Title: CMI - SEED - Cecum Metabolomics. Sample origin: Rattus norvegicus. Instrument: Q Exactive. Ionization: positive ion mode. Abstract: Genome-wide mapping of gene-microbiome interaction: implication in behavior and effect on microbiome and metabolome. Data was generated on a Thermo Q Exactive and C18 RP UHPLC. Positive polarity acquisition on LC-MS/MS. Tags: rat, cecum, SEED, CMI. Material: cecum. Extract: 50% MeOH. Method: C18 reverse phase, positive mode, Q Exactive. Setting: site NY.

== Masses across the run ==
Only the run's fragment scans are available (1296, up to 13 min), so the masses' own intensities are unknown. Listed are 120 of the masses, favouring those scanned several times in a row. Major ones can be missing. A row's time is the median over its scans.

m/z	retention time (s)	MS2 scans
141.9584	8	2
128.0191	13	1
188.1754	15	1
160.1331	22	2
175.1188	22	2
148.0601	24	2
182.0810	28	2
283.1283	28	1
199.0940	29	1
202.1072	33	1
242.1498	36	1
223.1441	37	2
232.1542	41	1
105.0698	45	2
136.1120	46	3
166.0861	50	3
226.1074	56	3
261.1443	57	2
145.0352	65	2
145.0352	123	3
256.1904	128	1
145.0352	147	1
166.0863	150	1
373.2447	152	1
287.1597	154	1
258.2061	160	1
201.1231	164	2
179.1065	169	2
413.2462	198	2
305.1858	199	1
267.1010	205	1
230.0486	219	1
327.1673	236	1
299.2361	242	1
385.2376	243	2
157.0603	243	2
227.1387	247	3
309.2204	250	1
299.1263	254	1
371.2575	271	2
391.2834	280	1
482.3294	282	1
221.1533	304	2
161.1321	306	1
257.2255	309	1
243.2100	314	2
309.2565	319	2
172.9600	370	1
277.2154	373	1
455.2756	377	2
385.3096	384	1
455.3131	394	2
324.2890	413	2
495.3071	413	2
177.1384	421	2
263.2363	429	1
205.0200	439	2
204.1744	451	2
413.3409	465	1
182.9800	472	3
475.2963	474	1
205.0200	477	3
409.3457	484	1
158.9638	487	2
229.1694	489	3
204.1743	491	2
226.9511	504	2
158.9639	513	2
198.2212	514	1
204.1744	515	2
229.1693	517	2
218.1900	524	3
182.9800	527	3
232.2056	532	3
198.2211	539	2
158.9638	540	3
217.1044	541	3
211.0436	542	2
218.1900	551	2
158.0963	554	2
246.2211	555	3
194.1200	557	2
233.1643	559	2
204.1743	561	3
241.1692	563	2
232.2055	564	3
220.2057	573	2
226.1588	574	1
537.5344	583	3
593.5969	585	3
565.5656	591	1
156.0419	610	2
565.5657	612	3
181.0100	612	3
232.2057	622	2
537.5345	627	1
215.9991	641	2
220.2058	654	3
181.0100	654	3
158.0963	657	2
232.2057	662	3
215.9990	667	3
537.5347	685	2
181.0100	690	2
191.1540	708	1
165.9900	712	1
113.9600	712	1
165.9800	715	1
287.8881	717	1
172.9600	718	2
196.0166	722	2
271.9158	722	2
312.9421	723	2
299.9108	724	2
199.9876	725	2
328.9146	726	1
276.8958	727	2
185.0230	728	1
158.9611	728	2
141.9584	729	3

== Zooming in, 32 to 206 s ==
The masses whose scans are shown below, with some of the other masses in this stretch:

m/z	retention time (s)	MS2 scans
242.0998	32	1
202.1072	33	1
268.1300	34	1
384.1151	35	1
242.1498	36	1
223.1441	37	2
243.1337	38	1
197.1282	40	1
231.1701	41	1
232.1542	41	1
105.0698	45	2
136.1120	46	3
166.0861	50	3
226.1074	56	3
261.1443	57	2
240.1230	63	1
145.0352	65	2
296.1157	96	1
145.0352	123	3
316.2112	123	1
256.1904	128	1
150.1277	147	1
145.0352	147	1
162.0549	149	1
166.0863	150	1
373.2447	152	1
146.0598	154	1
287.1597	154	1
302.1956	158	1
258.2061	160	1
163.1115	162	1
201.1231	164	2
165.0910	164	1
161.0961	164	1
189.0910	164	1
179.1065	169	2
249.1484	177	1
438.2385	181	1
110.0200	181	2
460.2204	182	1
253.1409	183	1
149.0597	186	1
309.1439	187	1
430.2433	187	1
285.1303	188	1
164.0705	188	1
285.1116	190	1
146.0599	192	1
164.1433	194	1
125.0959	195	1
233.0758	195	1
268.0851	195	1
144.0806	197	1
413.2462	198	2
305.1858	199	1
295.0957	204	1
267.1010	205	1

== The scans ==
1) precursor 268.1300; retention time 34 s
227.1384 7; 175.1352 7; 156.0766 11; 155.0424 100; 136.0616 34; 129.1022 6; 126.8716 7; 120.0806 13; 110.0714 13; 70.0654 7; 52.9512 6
Low-mass fragments fit 156.0766 C6H10N3O2+, 136.0616 C5H6N5+, 129.1022 C6H13N2O+, 120.0806 C8H10N+, 70.0654 C4H8N+.

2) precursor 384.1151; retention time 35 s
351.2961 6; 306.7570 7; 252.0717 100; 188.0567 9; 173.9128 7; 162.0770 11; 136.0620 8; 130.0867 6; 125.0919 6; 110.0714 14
Likely S-N6-succinyladenosine, O=C(O)CC(Nc1ncnc2c1ncn2C1OC(CO)C(O)C1O)C(=O)O (C14H17N5O8, [M+H]+).
Annotated peaks: 110.0714: C5H8N3+ | 130.0867: C6H12NO2+ | 136.0620: C5H6N5+ protonated adenine | 162.0770: C7H8N5+ | 188.0567: C8H6N5O+
Chance of each structure for C14H17N5O8 [M+H]+: S-N6-succinyladenosine, O=C(O)CC(Nc1ncnc2c1ncn2C1OC(CO)C(O)C1O)C(=O)O, p=75% | none of these, p=25%

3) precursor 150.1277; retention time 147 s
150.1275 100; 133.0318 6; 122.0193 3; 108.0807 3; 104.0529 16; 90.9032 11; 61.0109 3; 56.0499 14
Best ion formula, uncertain: C10H16N+. This scan alone may not settle the call.

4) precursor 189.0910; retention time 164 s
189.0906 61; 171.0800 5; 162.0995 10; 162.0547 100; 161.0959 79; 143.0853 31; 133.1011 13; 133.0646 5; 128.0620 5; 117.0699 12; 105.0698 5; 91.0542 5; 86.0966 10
Ion formula C12H13O2+; adduct and structure open.
Annotated peaks: 91.0542: C7H7+ | 105.0698: C8H9+ | 117.0699: C9H9+ | 133.0646: C9H9O+ | 133.1011: C10H13+ | 143.0853: C11H11+ | 161.0959: C11H13O+ | 171.0800: C12H11O+ | 189.0906: precursor

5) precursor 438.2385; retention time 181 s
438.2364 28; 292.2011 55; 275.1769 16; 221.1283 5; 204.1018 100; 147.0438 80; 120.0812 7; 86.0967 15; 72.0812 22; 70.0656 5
[M+H]+ of C25H31N3O4. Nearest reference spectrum Dicoumaroyl Spermidine, O=C(C=Cc1ccc(O)cc1)NCCCCNCCCNC(=O)C=Cc1ccc(O)cc1; the fit is partial, so an isomer is as likely.
Annotated peaks: 72.0812: C4H10N+ | 147.0438: C9H7O2+ | 204.1018: C12H14NO2+ | 221.1283: C12H17N2O2+ | 292.2011: C16H26N3O2+ | 438.2364: precursor

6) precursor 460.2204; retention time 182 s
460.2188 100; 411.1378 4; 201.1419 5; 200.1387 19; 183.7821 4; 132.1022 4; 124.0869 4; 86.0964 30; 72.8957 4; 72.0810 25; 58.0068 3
Comes out with scan 5, and together they fit one molecule, C25H31N3O4, as [M+H]+ there and [M+Na]+ here. [M+Na]+ of C25H31N3O4; a weak lead is Dicoumaroyl Spermidine, O=C(C=Cc1ccc(O)cc1)NCCCCNCCCNC(=O)C=Cc1ccc(O)cc1 or something close to it. Another ion of the same compound would help confirm this.
Annotated peaks: 72.0810: C4H10N+ | 86.0964: C5H12N+ | 124.0869: C6H10N3+ | 132.1022: C6H14NO2+ | 200.1387: C9H18N3O2+ | 460.2188: precursor

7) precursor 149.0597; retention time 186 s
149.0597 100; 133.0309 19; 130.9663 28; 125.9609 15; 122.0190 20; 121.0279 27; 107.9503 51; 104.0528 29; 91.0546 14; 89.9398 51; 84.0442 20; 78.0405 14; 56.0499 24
Ion formula C9H9O2+; adduct and structure open. This scan alone may not settle the call.

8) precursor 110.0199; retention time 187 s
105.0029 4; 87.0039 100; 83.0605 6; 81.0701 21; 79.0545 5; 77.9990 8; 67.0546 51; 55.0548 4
Likely inorganic or metal-containing ion. This scan alone may not settle the call.

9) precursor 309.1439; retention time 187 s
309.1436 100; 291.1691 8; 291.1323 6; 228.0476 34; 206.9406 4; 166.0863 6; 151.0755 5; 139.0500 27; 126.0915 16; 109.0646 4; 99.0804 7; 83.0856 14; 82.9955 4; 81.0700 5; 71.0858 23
Ion C15H21N2O5+, likely [M+H]+ of C15H20N2O5; structure open. This scan alone may not settle the call.
Annotated peaks: 71.0858: C5H11+ | 81.0700: C6H9+ | 83.0856: C6H11+ | 99.0804: C6H11O+ | 109.0646: C7H9O+ | 126.0915: C7H12NO+ | 139.0500: C6H7N2O2+ | 151.0755: C9H11O2+ | 166.0863: C9H12NO2+ | 291.1323: C15H19N2O4+ | 309.1436: precursor

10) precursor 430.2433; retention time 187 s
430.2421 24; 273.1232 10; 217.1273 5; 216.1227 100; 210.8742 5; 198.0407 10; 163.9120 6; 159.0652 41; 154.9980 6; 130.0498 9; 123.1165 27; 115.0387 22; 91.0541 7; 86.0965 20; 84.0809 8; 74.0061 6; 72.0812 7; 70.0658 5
Likely COC(=O)CCC(=O)OCCN1C(C)(C)CC(OC(=O)CCC(=O)OC)CC1(C)C (C21H35NO8, [M+H]+).
Annotated peaks: 70.0658: C4H8N+ | 72.0812: C4H10N+ | 84.0809: C5H10N+ tetrahydropyridinium (piperidine type) | 86.0965: C5H12N+ | 91.0541: C7H7+ | 115.0387: C5H7O3+ (piece *C(=O)CCC(=O)OC) | 123.1165: C9H15+ | 130.0498: C5H8NO3+ | 159.0652: C7H11O4+ (piece *CCOC(=O)CCC(=O)OC) | 216.1227: C10H18NO4+ | 430.2421: precursor
Chance of each structure for C21H35NO8 [M+H]+: COC(=O)CCC(=O)OCCN1C(C)(C)CC(OC(=O)CCC(=O)OC)CC1(C)C, p=74% | none of these, p=26%

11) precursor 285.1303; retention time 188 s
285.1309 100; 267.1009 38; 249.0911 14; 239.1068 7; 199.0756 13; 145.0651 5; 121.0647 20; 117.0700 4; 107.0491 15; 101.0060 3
Probably not a sample metabolite as such: calcium adduct ion, CaC12H25N2OS+.

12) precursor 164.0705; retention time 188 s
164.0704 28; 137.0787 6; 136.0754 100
Ion formula C9H10NO2+; adduct and structure open. This scan alone may not settle the call.
Annotated peaks: 136.0754: C8H10NO+ | 164.0704: precursor

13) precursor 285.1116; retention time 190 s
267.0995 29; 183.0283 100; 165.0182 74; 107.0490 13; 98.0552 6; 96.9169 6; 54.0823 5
Ion formula C17H17O4+; adduct and structure open. This scan alone may not settle the call.

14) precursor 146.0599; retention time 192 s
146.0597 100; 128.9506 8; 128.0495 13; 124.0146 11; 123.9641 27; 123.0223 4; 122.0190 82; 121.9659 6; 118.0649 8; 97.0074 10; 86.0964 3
Ion formula C9H8NO+; adduct and structure open. Some main peaks are unassigned, so the spectrum may be mixed.

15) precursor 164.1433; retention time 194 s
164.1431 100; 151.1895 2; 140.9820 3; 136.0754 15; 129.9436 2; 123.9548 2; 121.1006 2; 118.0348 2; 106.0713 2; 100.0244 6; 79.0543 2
Ion formula C11H18N+; adduct and structure open. This scan alone may not settle the call.

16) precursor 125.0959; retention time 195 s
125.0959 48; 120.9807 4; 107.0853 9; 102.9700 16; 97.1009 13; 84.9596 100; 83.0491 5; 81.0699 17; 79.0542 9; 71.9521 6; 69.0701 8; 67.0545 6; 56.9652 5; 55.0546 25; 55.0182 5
Ion C8H13O+, likely [M+H]+ of C8H12O; structure open. Some main peaks are unassigned, so the spectrum may be mixed.

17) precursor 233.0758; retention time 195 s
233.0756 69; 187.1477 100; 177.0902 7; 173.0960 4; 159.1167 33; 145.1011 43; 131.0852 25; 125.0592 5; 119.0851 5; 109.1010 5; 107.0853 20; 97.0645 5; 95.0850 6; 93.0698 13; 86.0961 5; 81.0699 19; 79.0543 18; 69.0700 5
Low-mass fragments fit 145.1011 C11H13+, 131.0852 C10H11+, 107.0853 C8H11+, 93.0698 C7H9+, 81.0699 C6H9+, 79.0543 C6H7+.

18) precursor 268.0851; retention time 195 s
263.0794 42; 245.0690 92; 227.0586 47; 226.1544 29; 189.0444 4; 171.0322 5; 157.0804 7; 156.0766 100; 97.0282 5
Low-mass fragments fit 156.0766 C6H10N3O2+, 97.0282 C5H5O2+.

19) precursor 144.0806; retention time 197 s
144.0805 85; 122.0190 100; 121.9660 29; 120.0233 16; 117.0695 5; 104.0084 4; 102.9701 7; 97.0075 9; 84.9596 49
Ion formula C10H10N+; adduct and structure open. May be an in-source fragment. Some main peaks are unassigned, so the spectrum may be mixed.

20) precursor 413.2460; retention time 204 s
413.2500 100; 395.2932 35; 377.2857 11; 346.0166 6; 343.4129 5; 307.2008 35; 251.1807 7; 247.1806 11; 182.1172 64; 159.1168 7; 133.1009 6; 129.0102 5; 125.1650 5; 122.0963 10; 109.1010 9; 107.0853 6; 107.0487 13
Low-mass fragments fit 159.1168 C12H15+, 133.1009 C10H13+, 122.0963 C8H12N+, 109.1010 C8H13+, 107.0853 C8H11+.

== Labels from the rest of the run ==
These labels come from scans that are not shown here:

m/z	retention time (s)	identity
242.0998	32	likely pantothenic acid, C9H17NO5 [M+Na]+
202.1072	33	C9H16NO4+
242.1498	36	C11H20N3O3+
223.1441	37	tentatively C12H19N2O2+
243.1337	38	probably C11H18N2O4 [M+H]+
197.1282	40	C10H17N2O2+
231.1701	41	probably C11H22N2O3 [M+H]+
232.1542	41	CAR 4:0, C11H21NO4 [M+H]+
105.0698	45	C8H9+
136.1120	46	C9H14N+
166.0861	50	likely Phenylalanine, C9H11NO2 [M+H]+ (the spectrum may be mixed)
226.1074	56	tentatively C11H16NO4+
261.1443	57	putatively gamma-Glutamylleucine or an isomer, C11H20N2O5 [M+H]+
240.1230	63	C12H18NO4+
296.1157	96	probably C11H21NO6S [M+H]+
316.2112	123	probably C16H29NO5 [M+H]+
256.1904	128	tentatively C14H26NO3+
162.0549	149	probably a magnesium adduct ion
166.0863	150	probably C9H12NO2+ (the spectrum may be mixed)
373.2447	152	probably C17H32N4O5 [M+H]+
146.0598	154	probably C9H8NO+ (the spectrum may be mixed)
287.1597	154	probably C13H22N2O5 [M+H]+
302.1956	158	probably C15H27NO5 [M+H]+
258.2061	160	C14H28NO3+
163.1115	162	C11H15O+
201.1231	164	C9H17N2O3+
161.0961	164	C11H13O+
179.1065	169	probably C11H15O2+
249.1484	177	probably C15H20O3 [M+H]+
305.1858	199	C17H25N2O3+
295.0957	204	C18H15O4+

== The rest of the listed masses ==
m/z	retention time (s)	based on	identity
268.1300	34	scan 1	unlabelled
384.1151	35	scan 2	likely S-N6-succinyladenosine, C14H17N5O8 [M+H]+
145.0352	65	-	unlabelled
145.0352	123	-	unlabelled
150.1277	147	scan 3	tentatively C10H16N+
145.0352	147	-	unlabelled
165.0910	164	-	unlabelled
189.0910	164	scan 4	C12H13O2+
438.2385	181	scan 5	tentatively Dicoumaroyl Spermidine or an isomer, C25H31N3O4 [M+H]+
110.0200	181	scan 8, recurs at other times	probably an inorganic or metal-containing ion (perhaps background, or a peak's tail)
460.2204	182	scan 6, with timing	probably [M+Na]+ of the molecule that gives 438.2385 (tentatively Dicoumaroyl Spermidine or an isomer)
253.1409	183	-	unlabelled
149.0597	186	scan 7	probably C9H9O2+
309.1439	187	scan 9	probably C15H20N2O5 [M+H]+
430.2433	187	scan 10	likely COC(=O)CCC(=O)OCCN1C(C)(C)CC(OC(=O)CCC(=O)OC)CC1(C)C, C21H35NO8 [M+H]+, usually a lab contaminant
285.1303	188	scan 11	probably a calcium adduct ion
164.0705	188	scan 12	probably C9H10NO2+
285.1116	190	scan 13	probably C17H17O4+
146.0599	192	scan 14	probably C9H8NO+ (the spectrum may be mixed)
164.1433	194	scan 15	probably C11H18N+
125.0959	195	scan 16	probably C8H12O [M+H]+ (the spectrum may be mixed)
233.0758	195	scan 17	unlabelled
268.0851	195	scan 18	unlabelled
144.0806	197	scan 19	probably C10H10N+ (the spectrum may be mixed)
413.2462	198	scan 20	unlabelled
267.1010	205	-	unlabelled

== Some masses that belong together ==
- At 181 s, 2 masses probably come from one molecule, tentatively Dicoumaroyl Spermidine or an isomer (C25H31N3O4): 438.2385 [M+H]+ and 460.2204 [M+Na]+.